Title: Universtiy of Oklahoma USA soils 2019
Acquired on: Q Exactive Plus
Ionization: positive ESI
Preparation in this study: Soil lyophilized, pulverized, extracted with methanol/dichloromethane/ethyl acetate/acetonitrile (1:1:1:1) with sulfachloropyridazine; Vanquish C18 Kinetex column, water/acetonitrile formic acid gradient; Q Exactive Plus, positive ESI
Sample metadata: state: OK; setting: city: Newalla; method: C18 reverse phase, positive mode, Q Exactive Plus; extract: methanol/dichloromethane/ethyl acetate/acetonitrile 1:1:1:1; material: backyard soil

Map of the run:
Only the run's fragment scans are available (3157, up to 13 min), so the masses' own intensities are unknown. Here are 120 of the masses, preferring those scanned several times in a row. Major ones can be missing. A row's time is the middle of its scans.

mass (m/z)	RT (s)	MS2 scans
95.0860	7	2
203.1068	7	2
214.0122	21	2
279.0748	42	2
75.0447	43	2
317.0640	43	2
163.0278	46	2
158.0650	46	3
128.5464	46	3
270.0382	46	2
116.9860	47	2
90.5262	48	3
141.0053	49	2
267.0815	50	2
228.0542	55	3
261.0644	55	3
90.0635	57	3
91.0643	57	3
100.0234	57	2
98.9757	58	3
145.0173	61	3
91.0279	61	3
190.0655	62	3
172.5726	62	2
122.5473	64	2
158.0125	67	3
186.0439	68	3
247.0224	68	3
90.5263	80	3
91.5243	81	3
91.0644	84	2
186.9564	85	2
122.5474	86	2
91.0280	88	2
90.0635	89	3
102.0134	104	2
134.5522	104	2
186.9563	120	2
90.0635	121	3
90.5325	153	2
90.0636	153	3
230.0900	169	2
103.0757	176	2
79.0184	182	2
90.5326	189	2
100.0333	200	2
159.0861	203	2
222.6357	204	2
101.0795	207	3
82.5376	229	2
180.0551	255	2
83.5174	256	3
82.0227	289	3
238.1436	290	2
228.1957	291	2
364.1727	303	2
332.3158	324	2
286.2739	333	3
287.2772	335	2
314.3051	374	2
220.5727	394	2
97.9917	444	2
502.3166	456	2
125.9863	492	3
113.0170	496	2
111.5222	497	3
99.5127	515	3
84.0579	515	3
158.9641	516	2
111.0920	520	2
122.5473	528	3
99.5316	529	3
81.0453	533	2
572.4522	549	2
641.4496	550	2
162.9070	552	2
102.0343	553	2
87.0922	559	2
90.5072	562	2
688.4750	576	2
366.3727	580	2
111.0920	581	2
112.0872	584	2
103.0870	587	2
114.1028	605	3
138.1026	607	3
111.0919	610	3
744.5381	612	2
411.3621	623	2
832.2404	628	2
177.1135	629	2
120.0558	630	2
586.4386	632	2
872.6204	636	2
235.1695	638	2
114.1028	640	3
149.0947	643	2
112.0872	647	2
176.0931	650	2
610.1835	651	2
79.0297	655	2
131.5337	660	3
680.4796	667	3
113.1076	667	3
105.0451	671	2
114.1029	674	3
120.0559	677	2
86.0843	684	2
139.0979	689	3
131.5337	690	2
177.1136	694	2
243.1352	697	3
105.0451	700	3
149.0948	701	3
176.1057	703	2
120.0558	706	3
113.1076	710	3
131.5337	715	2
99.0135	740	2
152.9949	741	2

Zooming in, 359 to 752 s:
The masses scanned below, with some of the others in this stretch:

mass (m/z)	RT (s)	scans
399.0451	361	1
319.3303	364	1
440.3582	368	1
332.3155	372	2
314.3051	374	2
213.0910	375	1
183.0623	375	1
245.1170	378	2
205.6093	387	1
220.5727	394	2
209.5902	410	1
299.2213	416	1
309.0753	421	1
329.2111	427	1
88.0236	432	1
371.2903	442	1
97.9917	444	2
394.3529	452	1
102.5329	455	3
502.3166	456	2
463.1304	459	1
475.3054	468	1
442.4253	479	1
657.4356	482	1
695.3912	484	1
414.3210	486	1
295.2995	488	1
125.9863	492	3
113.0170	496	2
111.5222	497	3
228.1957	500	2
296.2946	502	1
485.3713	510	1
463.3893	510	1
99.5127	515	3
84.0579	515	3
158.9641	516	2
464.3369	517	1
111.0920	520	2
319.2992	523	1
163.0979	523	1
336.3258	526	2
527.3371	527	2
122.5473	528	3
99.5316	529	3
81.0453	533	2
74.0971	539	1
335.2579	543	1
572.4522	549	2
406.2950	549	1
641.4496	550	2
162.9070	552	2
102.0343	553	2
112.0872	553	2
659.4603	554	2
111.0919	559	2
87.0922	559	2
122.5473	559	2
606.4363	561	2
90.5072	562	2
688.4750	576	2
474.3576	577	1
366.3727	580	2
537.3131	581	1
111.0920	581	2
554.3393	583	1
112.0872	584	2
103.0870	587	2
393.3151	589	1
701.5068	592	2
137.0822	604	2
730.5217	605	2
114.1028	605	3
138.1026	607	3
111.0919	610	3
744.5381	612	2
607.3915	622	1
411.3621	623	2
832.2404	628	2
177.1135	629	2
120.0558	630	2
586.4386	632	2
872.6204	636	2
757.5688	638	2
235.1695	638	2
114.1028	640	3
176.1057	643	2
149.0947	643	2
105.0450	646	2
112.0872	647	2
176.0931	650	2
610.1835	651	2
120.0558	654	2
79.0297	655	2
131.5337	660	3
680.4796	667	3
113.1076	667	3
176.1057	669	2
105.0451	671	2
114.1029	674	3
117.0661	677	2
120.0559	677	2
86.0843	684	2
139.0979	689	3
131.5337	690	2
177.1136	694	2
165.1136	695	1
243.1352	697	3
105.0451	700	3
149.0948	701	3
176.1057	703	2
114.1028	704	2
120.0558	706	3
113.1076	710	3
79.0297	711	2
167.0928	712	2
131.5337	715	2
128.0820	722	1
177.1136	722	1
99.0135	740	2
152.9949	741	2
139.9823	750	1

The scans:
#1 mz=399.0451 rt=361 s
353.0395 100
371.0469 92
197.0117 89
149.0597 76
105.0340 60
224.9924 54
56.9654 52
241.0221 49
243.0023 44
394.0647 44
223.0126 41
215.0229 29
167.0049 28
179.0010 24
Precursor loses CH2O2 to 353.0395, C6H8O6 to 223.0126.

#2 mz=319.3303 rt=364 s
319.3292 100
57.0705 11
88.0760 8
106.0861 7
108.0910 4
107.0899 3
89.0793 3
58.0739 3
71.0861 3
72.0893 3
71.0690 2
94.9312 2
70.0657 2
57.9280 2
Fragments with one fitting formula: 106.0861 C4H12NO2+, 88.0760 C4H10NO+, 71.0861 C5H11+, 70.0657 C4H8N+, 57.0705 C4H9+.

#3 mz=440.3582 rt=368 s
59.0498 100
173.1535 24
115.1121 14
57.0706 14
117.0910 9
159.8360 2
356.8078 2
Ion C22H50NO7+, likely [M+NH4]+ of C22H46O7; structure open.
Annotated peaks: 57.0706 = C4H9+; 59.0498 = C3H7O+; 115.1121 = C7H15O+; 117.0910 = C6H13O2+; 173.1535 = C10H21O2+
Possible structures for C22H46O7 [M+NH4]+ (probability): CCCCOCC(C)OCC(C)OCC(C)OCC(C)OCC(C)OCC(C)O, p=0.44; CCCCOC(C)COC(C)COC(C)COC(C)COC(C)COC(C)CO, p=0.14; CC(C)COC(C)COC(C)COC(C)COC(C)COC(C)COC(C)CO, p=0.05; not listed, p=0.37

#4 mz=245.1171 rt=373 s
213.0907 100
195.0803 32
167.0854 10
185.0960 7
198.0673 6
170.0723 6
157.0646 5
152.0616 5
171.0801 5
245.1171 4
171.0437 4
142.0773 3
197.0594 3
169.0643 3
Ion C15H17O3+, likely [M+H]+ of C15H16O3; structure open.
Annotated peaks: 157.0646 = C11H9O+ (C4H8O2 lost); 167.0854 = C13H11+ (C2H6O3 lost); 171.0801 = C12H11O+ (C3H6O2 lost); 185.0960 = C13H13O+ (C2H4O2 lost); 195.0803 = C14H11O+; 213.0907 = C14H13O2+ (CH4O lost); 245.1171 = precursor
Possible structures for C15H16O3 [M+H]+ (probability): methyl (E)-3-(2,2-dimethylchromen-6-yl)prop-2-enoate, COC(=O)C=Cc1ccc2c(c1)C=CC(C)(C)O2, p=0.13; 2-methoxy-8,8-dimethyl-2H-pyrano[2,3-f]chromene, COC1C=Cc2ccc3c(c2O1)C=CC(C)(C)O3, p=0.07; not listed, p=0.80

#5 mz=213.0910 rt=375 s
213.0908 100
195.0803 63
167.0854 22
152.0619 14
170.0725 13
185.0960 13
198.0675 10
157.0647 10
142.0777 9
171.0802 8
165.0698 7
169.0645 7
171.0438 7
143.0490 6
Composition C14H13O2+; not identified further.
Annotated peaks: 142.0777 = C11H10+•; 143.0490 = C10H7O+ (C4H6O lost); 152.0619 = C12H8+•; 157.0647 = C11H9O+ (C3H4O lost); 165.0698 = C13H9+ (CH4O2 lost); 167.0854 = C13H11+ (CH2O2 lost); 169.0645 = C12H9O+ (C2H4O lost); 170.0725 = C12H10O+•; 171.0438 = C11H7O2+ (C3H6 lost); 171.0802 = C12H11O+ (C2H2O lost); 185.0960 = C13H13O+ (CO lost); 195.0803 = C14H11O+ (H2O lost); 198.0675 = C13H10O2+•; 213.0908 = precursor

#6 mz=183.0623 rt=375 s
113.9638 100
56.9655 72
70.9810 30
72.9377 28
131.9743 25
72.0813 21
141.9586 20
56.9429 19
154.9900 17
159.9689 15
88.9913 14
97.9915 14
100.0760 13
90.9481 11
Unassigned.

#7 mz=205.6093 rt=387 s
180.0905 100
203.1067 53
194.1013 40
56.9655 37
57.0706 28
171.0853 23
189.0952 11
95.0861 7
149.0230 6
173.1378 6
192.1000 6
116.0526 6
No annotation.

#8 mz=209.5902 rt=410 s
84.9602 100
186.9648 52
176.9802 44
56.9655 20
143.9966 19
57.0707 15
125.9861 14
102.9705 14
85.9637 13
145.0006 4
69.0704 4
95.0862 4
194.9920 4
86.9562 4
Reads as inorganic or metal-containing ion.

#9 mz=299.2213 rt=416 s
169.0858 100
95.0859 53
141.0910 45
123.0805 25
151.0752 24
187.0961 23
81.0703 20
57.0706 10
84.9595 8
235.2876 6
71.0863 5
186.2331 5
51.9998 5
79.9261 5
Ion C17H31O4+, likely [M+H]+ of C17H30O4; structure open.
Annotated peaks: 57.0706 = C4H9+; 71.0863 = C5H11+; 81.0703 = C6H9+; 95.0859 = C7H11+; 123.0805 = C8H11O+ (C9H20O3 lost); 141.0910 = C8H13O2+ (C9H18O2 lost); 151.0752 = C9H11O2+; 169.0858 = C9H13O3+ (C8H18O lost); 187.0961 = C9H15O4+ (C8H16 lost)

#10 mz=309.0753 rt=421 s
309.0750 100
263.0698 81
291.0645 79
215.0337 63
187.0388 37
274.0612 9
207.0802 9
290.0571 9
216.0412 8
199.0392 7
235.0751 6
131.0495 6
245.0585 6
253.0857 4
Ion C18H13O5+, likely [M+H]+ of C18H12O5; structure open.
Annotated peaks: 131.0495 = C9H7O+ (C9H6O4 lost); 187.0388 = C11H7O3+ (C7H6O2 lost); 199.0392 = C12H7O3+ (C6H6O2 lost); 207.0802 = C15H11O+ (C3H2O4 lost); 215.0337 = C12H7O4+ (C6H6O lost); 235.0751 = C16H11O2+ (C2H2O3 lost); 253.0857 = C16H13O3+ (C2O2 lost); 263.0698 = C17H11O3+ (CH2O2 lost); 290.0571 = C18H10O4+•; 291.0645 = C18H11O4+ (H2O lost); 309.0750 = precursor

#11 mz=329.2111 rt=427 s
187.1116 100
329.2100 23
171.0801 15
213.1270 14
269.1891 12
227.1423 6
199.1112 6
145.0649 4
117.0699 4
Composition C21H29O3+; not identified further.
Annotated peaks: 171.0801 = C12H11O+ (C9H18O2 lost); 187.1116 = C13H15O+ (C8H14O2 lost); 199.1112 = C14H15O+ (C7H14O2 lost); 213.1270 = C15H17O+ (C6H12O2 lost); 227.1423 = C16H19O+ (C5H10O2 lost); 269.1891 = C19H25O+ (C2H4O2 lost); 329.2100 = precursor

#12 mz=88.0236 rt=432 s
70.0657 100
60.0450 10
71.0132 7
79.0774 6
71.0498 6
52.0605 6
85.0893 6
Unknown.

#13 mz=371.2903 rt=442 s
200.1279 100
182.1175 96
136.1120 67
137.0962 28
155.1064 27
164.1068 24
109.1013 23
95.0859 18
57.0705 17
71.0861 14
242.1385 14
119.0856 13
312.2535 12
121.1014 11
Composition C20H39N2O4+; not identified further.
Annotated peaks: 57.0705 = C4H9+; 71.0861 = C5H11+; 95.0859 = C7H11+; 109.1013 = C8H13+; 119.0856 = C9H11+; 121.1014 = C9H13+; 136.1120 = C9H14N+; 137.0962 = C9H13O+; 155.1064 = C9H15O2+; 164.1068 = C10H14NO+; 182.1175 = C10H16NO2+ (C10H23NO2 lost); 200.1279 = C10H18NO3+ (C10H21NO lost); 242.1385 = C12H20NO4+ (C8H19N lost); 312.2535 = C18H34NO3+ (C2H5NO lost)

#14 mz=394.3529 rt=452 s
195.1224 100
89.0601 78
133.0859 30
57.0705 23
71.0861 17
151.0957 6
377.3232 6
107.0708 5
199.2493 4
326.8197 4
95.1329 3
Ion C21H48NO5+, likely [M+NH4]+ of C21H44O5; structure open.
Annotated peaks: 57.0705 = C4H9+; 71.0861 = C5H11+; 107.0708 = C4H11O3+; 195.1224 = C8H19O5+ (C13H29N lost)

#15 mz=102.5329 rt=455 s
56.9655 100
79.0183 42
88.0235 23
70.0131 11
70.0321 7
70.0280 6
Unassigned.

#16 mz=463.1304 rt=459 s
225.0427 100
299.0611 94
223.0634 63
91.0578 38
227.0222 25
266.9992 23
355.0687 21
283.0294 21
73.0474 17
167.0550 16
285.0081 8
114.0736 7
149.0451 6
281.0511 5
Reads as siloxane background ion.

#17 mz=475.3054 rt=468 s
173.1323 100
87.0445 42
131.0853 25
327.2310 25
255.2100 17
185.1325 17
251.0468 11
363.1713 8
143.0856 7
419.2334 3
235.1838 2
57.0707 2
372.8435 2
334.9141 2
Ion C28H43O6+, likely [M+H]+ of C28H42O6; structure open.
Annotated peaks: 87.0445 = C4H7O2+; 131.0853 = C10H11+; 143.0856 = C11H11+; 173.1323 = C13H17+; 185.1325 = C14H17+; 255.2100 = C19H27+; 327.2310 = C22H31O2+ (C6H12O4 lost)
Possible structures for C28H42O6 [M+H]+ (probability): CC(=O)OCCOCCOCCOC(=O)C1(C)CCCC2(C)c3ccc(C(C)C)cc3CCC12 (in silico), p=0.21; not listed, p=0.79

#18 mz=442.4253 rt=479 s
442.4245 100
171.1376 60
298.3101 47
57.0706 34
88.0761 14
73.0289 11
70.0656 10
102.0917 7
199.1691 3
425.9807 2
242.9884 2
Composition C27H56NO3+; not identified further.
Annotated peaks: 57.0706 = C4H9+; 70.0656 = C4H8N+; 73.0289 = C3H5O2+; 88.0761 = C4H10NO+; 102.0917 = C5H12NO+; 171.1376 = C10H19O2+; 199.1691 = C12H23O2+; 298.3101 = C19H40NO+ (C8H16O2 lost); 442.4245 = precursor

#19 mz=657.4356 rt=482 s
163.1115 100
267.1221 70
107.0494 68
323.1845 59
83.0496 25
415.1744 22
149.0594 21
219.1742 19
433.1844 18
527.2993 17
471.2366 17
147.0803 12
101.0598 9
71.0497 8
Likely CC(C)(C)c1cc(CCC(=O)OCC(CO)(CO)COC(=O)CCc2cc(C(C)(C)C)c(O)c(C(C)(C)C)c2)cc(C(C)(C)C)c1O (C39H60O8, [M+H]+).
Annotated peaks: 71.0497 = C4H7O+; 83.0496 = C5H7O+; 101.0598 = C5H9O2+; 107.0494 = C7H7O+ hydroxybenzyl; 147.0803 = C10H11O+; 149.0594 = C9H9O2+; 163.1115 = C11H15O+; 219.1742 = C15H23O+; 267.1221 = C14H19O5+; 323.1845 = C18H27O5+; 415.1744 = C23H27O7+; 433.1844 = C23H29O8+; 471.2366 = C27H35O7+ (C12H26O lost); 527.2993 = C31H43O7+ (C8H18O lost)
Possible structures for C39H60O8 [M+H]+ (probability): CC(C)(C)c1cc(CCC(=O)OCC(CO)(CO)COC(=O)CCc2cc(C(C)(C)C)c(O)c(C(C)(C)C)c2)cc(C(C)(C)C)c1O, p=0.72; not listed, p=0.28

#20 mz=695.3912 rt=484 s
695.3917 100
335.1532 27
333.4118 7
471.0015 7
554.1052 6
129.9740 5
Appears at about the same time as scan 19, and the two masses fit one molecule, C39H60O8, as [M+H]+ there and [M+K]+ here. The ion is then C39H60KO8+.

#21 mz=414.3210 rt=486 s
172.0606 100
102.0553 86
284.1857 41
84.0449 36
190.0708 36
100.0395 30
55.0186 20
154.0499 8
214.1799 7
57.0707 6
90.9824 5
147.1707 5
Ion C23H44NO5+, likely [M+H]+ of C23H43NO5; structure open.
Annotated peaks: 55.0186 = C3H3O+; 57.0707 = C4H9+; 84.0449 = C4H6NO+; 100.0395 = C4H6NO2+; 102.0553 = C4H8NO2+; 154.0499 = C7H8NO3+; 172.0606 = C7H10NO4+; 190.0708 = C7H12NO5+; 214.1799 = C12H24NO2+; 284.1857 = C15H26NO4+ (C8H18O lost)

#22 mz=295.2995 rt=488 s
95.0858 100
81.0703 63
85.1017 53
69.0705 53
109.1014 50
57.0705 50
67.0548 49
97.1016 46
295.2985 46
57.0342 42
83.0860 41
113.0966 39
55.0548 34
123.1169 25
Composition C20H39O+; not identified further.
Annotated peaks: 55.0548 = C4H7+; 57.0342 = C3H5O+; 57.0705 = C4H9+; 67.0548 = C5H7+; 69.0705 = C5H9+; 81.0703 = C6H9+; 83.0860 = C6H11+; 85.1017 = C6H13+; 95.0858 = C7H11+; 97.1016 = C7H13+ (C13H26O lost); 109.1014 = C8H13+ (C12H26O lost); 113.0966 = C7H13O+ (C13H26 lost); 123.1169 = C9H15+ (C11H24O lost); 295.2985 = precursor

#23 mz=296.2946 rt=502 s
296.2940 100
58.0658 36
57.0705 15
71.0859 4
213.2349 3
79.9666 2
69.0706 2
Composition C19H38NO+; not identified further.
Annotated peaks: 57.0705 = C4H9+; 58.0658 = C3H8N+; 69.0706 = C5H9+; 71.0859 = C5H11+; 296.2940 = precursor

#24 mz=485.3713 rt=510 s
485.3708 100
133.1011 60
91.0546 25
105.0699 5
Composition C28H50N2NaO3+; not identified further. Another ion of the same compound would help confirm this.
Annotated peaks: 91.0546 = C7H7+; 105.0699 = C8H9+; 133.1011 = C10H13+; 485.3708 = precursor

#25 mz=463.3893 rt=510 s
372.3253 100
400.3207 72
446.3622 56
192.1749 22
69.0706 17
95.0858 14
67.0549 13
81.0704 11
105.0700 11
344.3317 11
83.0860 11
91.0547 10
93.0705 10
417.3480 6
Composition C28H51N2O3+; not identified further.
Annotated peaks: 67.0549 = C5H7+; 69.0706 = C5H9+; 81.0704 = C6H9+; 83.0860 = C6H11+; 91.0547 = C7H7+; 93.0705 = C7H9+; 95.0858 = C7H11+; 105.0700 = C8H9+; 192.1749 = C13H22N+; 344.3317 = C24H42N+ (C4H9NO3 lost); 372.3253 = C25H42NO+ (C3H9NO2 lost); 400.3207 = C26H42NO2+; 417.3480 = C26H45N2O2+ (C2H6O lost); 446.3622 = C28H48NO3+ (NH3 lost)

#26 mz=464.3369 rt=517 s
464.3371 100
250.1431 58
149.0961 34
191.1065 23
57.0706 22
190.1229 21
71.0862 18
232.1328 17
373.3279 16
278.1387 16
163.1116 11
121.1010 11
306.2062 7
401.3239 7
Composition C27H46NO5+; not identified further.
Annotated peaks: 57.0706 = C4H9+; 71.0862 = C5H11+; 121.1010 = C9H13+; 149.0961 = C10H13O+; 163.1116 = C11H15O+; 190.1229 = C12H16NO+; 191.1065 = C12H15O2+; 232.1328 = C14H18NO2+; 250.1431 = C14H20NO3+; 278.1387 = C15H20NO4+ (C12H26O lost); 306.2062 = C18H28NO3+ (C9H18O2 lost); 464.3371 = precursor

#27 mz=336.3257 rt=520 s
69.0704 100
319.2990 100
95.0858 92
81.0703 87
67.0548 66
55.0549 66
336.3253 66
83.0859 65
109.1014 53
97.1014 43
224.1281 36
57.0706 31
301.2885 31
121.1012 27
A weak lead: FA 22:2 amide, C22H41NO, [M+H]+.
Annotated peaks: 55.0549 = C4H7+; 57.0706 = C4H9+; 67.0548 = C5H7+; 69.0704 = C5H9+; 81.0703 = C6H9+; 83.0859 = C6H11+; 95.0858 = C7H11+; 97.1014 = C7H13+; 109.1014 = C8H13+; 121.1012 = C9H13+; 301.2885 = C22H37+ (H2O + NH3 lost); 319.2990 = C22H39O+ (NH3 lost); 336.3253 = precursor

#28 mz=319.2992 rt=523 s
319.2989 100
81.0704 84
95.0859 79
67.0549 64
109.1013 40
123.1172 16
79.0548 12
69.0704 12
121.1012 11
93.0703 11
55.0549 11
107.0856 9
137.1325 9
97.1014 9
Comes out with scan 27, and together they fit one molecule, C22H41NO, as [M+H]+ there and [M+H-NH3]+ here. So this ion is probably C22H39O+.
Annotated peaks: 55.0549 = C4H7+; 67.0549 = C5H7+; 69.0704 = C5H9+; 79.0548 = C6H7+; 81.0704 = C6H9+; 93.0703 = C7H9+; 95.0859 = C7H11+; 97.1014 = C7H13+; 107.0856 = C8H11+; 109.1013 = C8H13+; 121.1012 = C9H13+ (C13H26O lost); 123.1172 = C9H15+ (C13H24O lost); 137.1325 = C10H17+ (C12H22O lost); 319.2989 = precursor

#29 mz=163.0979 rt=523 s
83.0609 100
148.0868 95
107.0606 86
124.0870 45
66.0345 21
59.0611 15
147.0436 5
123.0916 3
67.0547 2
Composition C8H11N4+; not identified further.
Annotated peaks: 59.0611 = C2H7N2+ (C6H4N2 lost); 66.0345 = C4H4N+ (C4H7N3 lost); 83.0609 = C4H7N2+ (C4H4N2 lost); 107.0606 = C6H7N2+ (C2H4N2 lost); 124.0870 = C6H10N3+ (C2HN lost)

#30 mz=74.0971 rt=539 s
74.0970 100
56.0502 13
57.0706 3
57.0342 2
Composition C4H12N+; not identified further.

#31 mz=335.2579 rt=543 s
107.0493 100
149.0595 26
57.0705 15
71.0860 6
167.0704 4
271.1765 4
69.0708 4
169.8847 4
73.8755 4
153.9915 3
Ion C21H35O3+, likely [M+H]+ of C21H34O3; structure open.
Annotated peaks: 57.0705 = C4H9+; 71.0860 = C5H11+; 107.0493 = C7H7O+; 149.0595 = C9H9O2+ (C12H26O lost); 167.0704 = C9H11O3+ (C12H24 lost)

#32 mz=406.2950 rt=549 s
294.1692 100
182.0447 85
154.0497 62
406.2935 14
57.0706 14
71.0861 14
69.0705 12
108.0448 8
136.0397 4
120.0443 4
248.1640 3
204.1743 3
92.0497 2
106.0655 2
Ion C24H40NO4+, likely [M+H]+ of C24H39NO4; structure open.
Annotated peaks: 57.0706 = C4H9+; 69.0705 = C5H9+; 71.0861 = C5H11+; 108.0448 = C6H6NO+; 120.0443 = C7H6NO+; 136.0397 = C7H6NO2+; 154.0497 = C7H8NO3+; 182.0447 = C8H8NO4+; 294.1692 = C16H24NO4+ (C8H16 lost); 406.2935 = precursor
Possible structures for C24H39NO4 [M+H]+ (probability): dioctyl 5-aminobenzene-1,3-dicarboxylate, CCCCCCCCOC(=O)c1cc(N)cc(C(=O)OCCCCCCCC)c1, p=0.08; bis(2-ethylhexyl) 5-aminobenzene-1,3-dicarboxylate, CCCCC(CC)COC(=O)c1cc(N)cc(C(=O)OCC(CC)CCCC)c1, p=0.05; not listed, p=0.87

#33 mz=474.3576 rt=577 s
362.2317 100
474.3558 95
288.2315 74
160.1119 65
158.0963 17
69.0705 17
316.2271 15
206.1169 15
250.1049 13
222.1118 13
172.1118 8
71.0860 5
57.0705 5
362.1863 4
Composition C29H48NO4+; not identified further.
Annotated peaks: 57.0705 = C4H9+; 69.0705 = C5H9+; 71.0860 = C5H11+; 158.0963 = C11H12N+; 160.1119 = C11H14N+; 172.1118 = C12H14N+; 206.1169 = C12H16NO2+; 222.1118 = C12H16NO3+; 288.2315 = C19H30NO+ (C10H18O3 lost); 316.2271 = C20H30NO2+ (C9H18O2 lost); 362.2317 = C21H32NO4+ (C8H16 lost); 474.3558 = precursor

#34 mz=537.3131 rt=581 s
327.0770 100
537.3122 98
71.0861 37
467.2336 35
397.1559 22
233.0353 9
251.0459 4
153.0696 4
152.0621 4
Tentatively tris[4-(2-methylbutan-2-yl)phenyl] phosphate, CCC(C)(C)c1ccc(OP(=O)(Oc2ccc(C(C)(C)CC)cc2)Oc2ccc(C(C)(C)CC)cc2)cc1 or a related isomer (C33H45O4P, [M+H]+).
Annotated peaks: 71.0861 = C5H11+; 233.0353 = C12H10O3P+; 327.0770 = C18H16O4P+; 397.1559 = C23H26O4P+ (C10H20 lost); 467.2336 = C28H36O4P+ (C5H10 lost); 537.3122 = precursor
Possible structures for C33H45O4P [M+H]+ (probability): tris[4-(2-methylbutan-2-yl)phenyl] phosphate, CCC(C)(C)c1ccc(OP(=O)(Oc2ccc(C(C)(C)CC)cc2)Oc2ccc(C(C)(C)CC)cc2)cc1, p=0.39; tris[2-(2-methylbutan-2-yl)phenyl] phosphate, CCC(C)(C)c1ccccc1OP(=O)(Oc1ccccc1C(C)(C)CC)Oc1ccccc1C(C)(C)CC, p=0.14; not listed, p=0.47

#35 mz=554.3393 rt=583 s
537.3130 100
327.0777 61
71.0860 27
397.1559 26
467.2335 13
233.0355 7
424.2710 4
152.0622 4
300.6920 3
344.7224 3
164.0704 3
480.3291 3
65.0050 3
Comes out with scan 34, and the two masses fit one molecule, C33H45O4P, as [M+H]+ there and [M+NH4]+ here. That would make the ion C33H49NO4P+.
Annotated peaks: 71.0860 = C5H11+; 233.0355 = C12H10O3P+; 327.0777 = C18H16O4P+; 397.1559 = C23H26O4P+ (C10H23N lost); 467.2335 = C28H36O4P+ (C5H13N lost); 537.3130 = C33H46O4P+ (NH3 lost)
Possible structures for C33H45O4P [M+NH4]+ (probability): tris[4-(2-methylbutan-2-yl)phenyl] phosphate, CCC(C)(C)c1ccc(OP(=O)(Oc2ccc(C(C)(C)CC)cc2)Oc2ccc(C(C)(C)CC)cc2)cc1, p=0.46; tris(4-pentylphenyl) phosphate, CCCCCc1ccc(OP(=O)(Oc2ccc(CCCCC)cc2)Oc2ccc(CCCCC)cc2)cc1, p=0.05; not listed, p=0.49

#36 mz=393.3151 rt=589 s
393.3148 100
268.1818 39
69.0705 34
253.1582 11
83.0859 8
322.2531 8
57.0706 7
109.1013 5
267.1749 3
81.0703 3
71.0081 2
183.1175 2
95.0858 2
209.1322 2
Composition C28H41O+; not identified further. Likely class: Steroids and steroid derivatives.
Annotated peaks: 57.0706 = C4H9+; 69.0705 = C5H9+; 81.0703 = C6H9+; 83.0859 = C6H11+; 95.0858 = C7H11+; 109.1013 = C8H13+; 183.1175 = C14H15+; 209.1322 = C16H17+ (C12H24O lost); 253.1582 = C18H21O+ (C10H20 lost); 267.1749 = C19H23O+ (C9H18 lost); 268.1818 = C19H24O+•; 393.3148 = precursor
Possible structures for C28H40O [M+H]+ (probability): CC(C)C(C)C=CC(C)C1CC=C2C3=C(CCC21C)C1(C)CCC(=O)C=C1CC3 (in silico), p=0.10; not listed, p=0.90

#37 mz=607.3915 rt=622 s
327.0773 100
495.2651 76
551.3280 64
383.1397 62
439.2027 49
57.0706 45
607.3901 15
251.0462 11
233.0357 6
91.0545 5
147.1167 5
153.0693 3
Ion C38H56O4P+, likely [M+H]+ of C38H55O4P; structure open.
Annotated peaks: 57.0706 = C4H9+; 91.0545 = C7H7+; 147.1167 = C11H15+; 233.0357 = C12H10O3P+; 251.0462 = C12H12O4P+; 327.0773 = C18H16O4P+; 383.1397 = C22H24O4P+; 439.2027 = C26H32O4P+ (C12H24 lost); 495.2651 = C30H40O4P+ (C8H16 lost); 551.3280 = C34H48O4P+ (C4H8 lost); 607.3901 = precursor
Possible structures for C38H55O4P [M+H]+ (probability): CC(C)(C)c1ccc(OP(=O)(Oc2ccc(C(C)(C)C)cc2C(C)(C)C)Oc2ccc(C(C)(C)C)cc2C(C)(C)C)cc1 (in silico), p=0.15; (2-tert-butylphenyl) bis(2,4-ditert-butylphenyl) phosphate, CC(C)(C)c1ccc(OP(=O)(Oc2ccccc2C(C)(C)C)Oc2ccc(C(C)(C)C)cc2C(C)(C)C)c(C(C)(C)C)c1, p=0.14; not listed, p=0.71

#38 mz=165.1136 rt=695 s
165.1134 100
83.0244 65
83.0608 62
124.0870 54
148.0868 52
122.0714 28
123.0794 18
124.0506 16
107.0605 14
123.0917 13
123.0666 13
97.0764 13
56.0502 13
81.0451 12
Composition C8H13N4+; not identified further.
Annotated peaks: 56.0502 = C3H6N+ (C5H7N3 lost); 81.0451 = C4H5N2+ (C4H8N2 lost); 83.0608 = C4H7N2+ (C4H6N2 lost); 97.0764 = C5H9N2+ (C3H4N2 lost); 107.0605 = C6H7N2+ (C2H6N2 lost); 122.0714 = C6H8N3+ (C2H5N lost); 123.0666 = C5H7N4+ (C3H6 lost); 123.0794 = C6H9N3+•; 123.0917 = C7H11N2+ (CH2N2 lost); 124.0870 = C6H10N3+ (C2H3N lost); 148.0868 = C8H10N3+ (NH3 lost); 165.1134 = precursor

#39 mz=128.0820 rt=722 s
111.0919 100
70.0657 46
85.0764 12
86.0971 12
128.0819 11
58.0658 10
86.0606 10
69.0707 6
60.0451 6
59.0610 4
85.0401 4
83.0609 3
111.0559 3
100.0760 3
Ion formula probably C5H10N3O+.

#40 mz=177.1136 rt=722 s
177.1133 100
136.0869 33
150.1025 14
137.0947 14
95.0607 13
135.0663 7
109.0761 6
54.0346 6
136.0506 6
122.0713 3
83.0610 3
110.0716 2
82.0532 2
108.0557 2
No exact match. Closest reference: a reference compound, CCc1noc(C2CN=CNC2)n1 ([M+H-H2O]+ 163.0978), shifted by +14.0157 (+CH2). (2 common, 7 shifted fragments) Ion formula C9H13N4+. The formula is firmer than the structure.
Annotated peaks: 54.0346 = C3H4N+ (C6H9N3 lost); 95.0607 = C5H7N2+ (C4H6N2 lost); 109.0761 = C6H9N2+ (C3H4N2 lost); 122.0713 = C6H8N3+ (C3H5N lost); 136.0869 = C7H10N3+ (C2H3N lost); 137.0947 = C7H11N3+•; 150.1025 = C8H12N3+ (HCN lost); 177.1133 = precursor

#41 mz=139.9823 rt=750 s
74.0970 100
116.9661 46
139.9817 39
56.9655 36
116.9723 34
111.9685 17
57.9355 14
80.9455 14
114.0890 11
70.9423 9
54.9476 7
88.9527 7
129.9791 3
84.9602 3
Reads as inorganic or metal-containing ion.

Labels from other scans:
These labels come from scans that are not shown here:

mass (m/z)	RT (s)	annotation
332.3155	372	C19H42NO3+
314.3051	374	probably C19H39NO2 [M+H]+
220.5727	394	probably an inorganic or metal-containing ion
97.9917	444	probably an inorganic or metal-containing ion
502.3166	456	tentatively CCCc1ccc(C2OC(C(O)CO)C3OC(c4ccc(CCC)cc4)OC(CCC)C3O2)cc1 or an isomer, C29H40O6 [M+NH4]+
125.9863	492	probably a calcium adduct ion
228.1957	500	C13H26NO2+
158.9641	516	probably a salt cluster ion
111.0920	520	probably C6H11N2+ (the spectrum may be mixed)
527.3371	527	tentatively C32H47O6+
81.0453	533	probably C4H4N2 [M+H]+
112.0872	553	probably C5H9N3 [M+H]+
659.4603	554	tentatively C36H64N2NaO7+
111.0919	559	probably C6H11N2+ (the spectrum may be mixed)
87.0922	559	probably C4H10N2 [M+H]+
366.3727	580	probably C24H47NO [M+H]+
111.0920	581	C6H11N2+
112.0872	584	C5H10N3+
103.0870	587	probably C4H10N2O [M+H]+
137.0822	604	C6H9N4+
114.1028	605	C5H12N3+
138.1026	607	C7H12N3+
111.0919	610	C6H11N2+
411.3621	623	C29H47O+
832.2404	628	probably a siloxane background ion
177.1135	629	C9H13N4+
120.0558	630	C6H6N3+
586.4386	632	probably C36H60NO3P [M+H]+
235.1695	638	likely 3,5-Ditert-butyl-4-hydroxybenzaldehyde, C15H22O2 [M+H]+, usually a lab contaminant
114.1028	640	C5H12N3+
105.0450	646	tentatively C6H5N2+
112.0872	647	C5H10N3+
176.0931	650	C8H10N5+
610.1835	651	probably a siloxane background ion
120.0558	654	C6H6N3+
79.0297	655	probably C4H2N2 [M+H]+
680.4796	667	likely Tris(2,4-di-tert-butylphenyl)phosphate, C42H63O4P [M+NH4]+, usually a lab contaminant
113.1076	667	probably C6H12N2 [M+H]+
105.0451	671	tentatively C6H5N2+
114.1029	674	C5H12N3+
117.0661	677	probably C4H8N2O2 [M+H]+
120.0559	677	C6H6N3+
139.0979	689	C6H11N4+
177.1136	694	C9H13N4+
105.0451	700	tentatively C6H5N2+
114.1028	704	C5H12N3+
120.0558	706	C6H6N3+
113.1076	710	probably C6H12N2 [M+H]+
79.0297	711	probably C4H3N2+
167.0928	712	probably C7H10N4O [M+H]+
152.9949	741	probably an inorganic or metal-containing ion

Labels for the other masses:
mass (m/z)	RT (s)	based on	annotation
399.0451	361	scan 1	unknown
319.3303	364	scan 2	unknown
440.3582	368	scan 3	probably C22H46O7 [M+NH4]+
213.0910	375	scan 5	C14H13O2+
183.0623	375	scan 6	unknown
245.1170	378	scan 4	probably C15H16O3 [M+H]+
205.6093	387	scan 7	unknown
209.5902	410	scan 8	probably an inorganic or metal-containing ion
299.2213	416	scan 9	probably C17H30O4 [M+H]+
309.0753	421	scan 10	probably C18H12O5 [M+H]+
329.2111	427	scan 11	C21H29O3+
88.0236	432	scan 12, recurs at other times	unknown (perhaps background, or a peak's tail)
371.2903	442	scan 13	C20H39N2O4+
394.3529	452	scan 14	probably C21H44O5 [M+NH4]+
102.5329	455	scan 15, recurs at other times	unknown (perhaps background, or a peak's tail)
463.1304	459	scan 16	probably a siloxane background ion
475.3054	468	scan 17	probably C28H42O6 [M+H]+
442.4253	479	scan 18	C27H56NO3+
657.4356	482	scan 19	likely CC(C)(C)c1cc(CCC(=O)OCC(CO)(CO)COC(=O)CCc2cc(C(C)(C)C)c(O)c(C(C)(C)C)c2)cc(C(C)(C)C)c1O, C39H60O8 [M+H]+, usually a lab contaminant
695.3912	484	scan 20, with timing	probably [M+K]+ of the molecule that gives 657.4356 (C39H60O8), usually a lab contaminant
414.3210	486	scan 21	probably C23H43NO5 [M+H]+
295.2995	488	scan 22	C20H39O+
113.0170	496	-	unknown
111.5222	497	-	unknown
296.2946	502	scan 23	C19H38NO+
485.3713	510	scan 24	probably C28H50N2NaO3+
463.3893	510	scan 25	C28H51N2O3+
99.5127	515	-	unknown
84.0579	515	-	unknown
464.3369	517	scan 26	C27H46NO5+
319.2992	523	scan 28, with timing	probably [M+H-NH3]+ of the molecule that gives 336.3258 (tentatively FA 22:2 amide), usually a lab contaminant
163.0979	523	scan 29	C8H11N4+
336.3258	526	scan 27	tentatively FA 22:2 amide, C22H41NO [M+H]+, usually a lab contaminant
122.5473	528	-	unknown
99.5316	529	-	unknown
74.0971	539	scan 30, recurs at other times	probably C4H12N+ (perhaps background, or a peak's tail)
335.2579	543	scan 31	probably C21H34O3 [M+H]+
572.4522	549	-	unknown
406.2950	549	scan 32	probably C24H39NO4 [M+H]+
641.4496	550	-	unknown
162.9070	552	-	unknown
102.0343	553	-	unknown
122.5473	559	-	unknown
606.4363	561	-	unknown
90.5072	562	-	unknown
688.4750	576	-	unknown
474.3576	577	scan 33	C29H48NO4+
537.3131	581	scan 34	tentatively tris[4-(2-methylbutan-2-yl)phenyl] phosphate or an isomer, C33H45O4P [M+H]+, usually a lab contaminant
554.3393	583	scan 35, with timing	probably [M+NH4]+ of the molecule that gives 537.3131 (tentatively tris[4-(2-methylbutan-2-yl)phenyl] phosphate or an isomer), usually a lab contaminant
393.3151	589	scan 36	C28H41O+
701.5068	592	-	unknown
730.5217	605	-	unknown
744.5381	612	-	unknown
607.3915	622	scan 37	probably C38H55O4P [M+H]+
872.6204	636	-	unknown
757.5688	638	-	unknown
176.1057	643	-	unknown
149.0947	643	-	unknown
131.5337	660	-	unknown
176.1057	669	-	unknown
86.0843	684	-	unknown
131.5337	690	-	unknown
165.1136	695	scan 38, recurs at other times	C8H13N4+ (perhaps background, or a peak's tail)
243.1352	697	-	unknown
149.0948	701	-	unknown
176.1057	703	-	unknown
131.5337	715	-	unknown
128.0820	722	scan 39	tentatively C5H10N3O+
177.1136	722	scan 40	C9H13N4+
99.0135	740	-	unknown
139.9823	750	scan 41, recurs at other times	probably an inorganic or metal-containing ion (perhaps background, or a peak's tail)

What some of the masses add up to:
- At 482 s, 2 masses probably come from one molecule, likely CC(C)(C)c1cc(CCC(=O)OCC(CO)(CO)COC(=O)CCc2cc(C(C)(C)C)c(O)c(C(C)(C)C)c2)cc(C(C)(C)C)c1O (C39H60O8), usually a lab contaminant: 657.4356 [M+H]+ and 695.3912 [M+K]+.
- At 526 s, 2 masses probably come from one molecule, tentatively FA 22:2 amide (C22H41NO), usually a lab contaminant: 336.3258 [M+H]+ and 319.2992 [M+H-NH3]+.
- At 581 s, 2 masses probably come from one molecule, tentatively tris[4-(2-methylbutan-2-yl)phenyl] phosphate or an isomer (C33H45O4P), usually a lab contaminant: 537.3131 [M+H]+ and 554.3393 [M+NH4]+.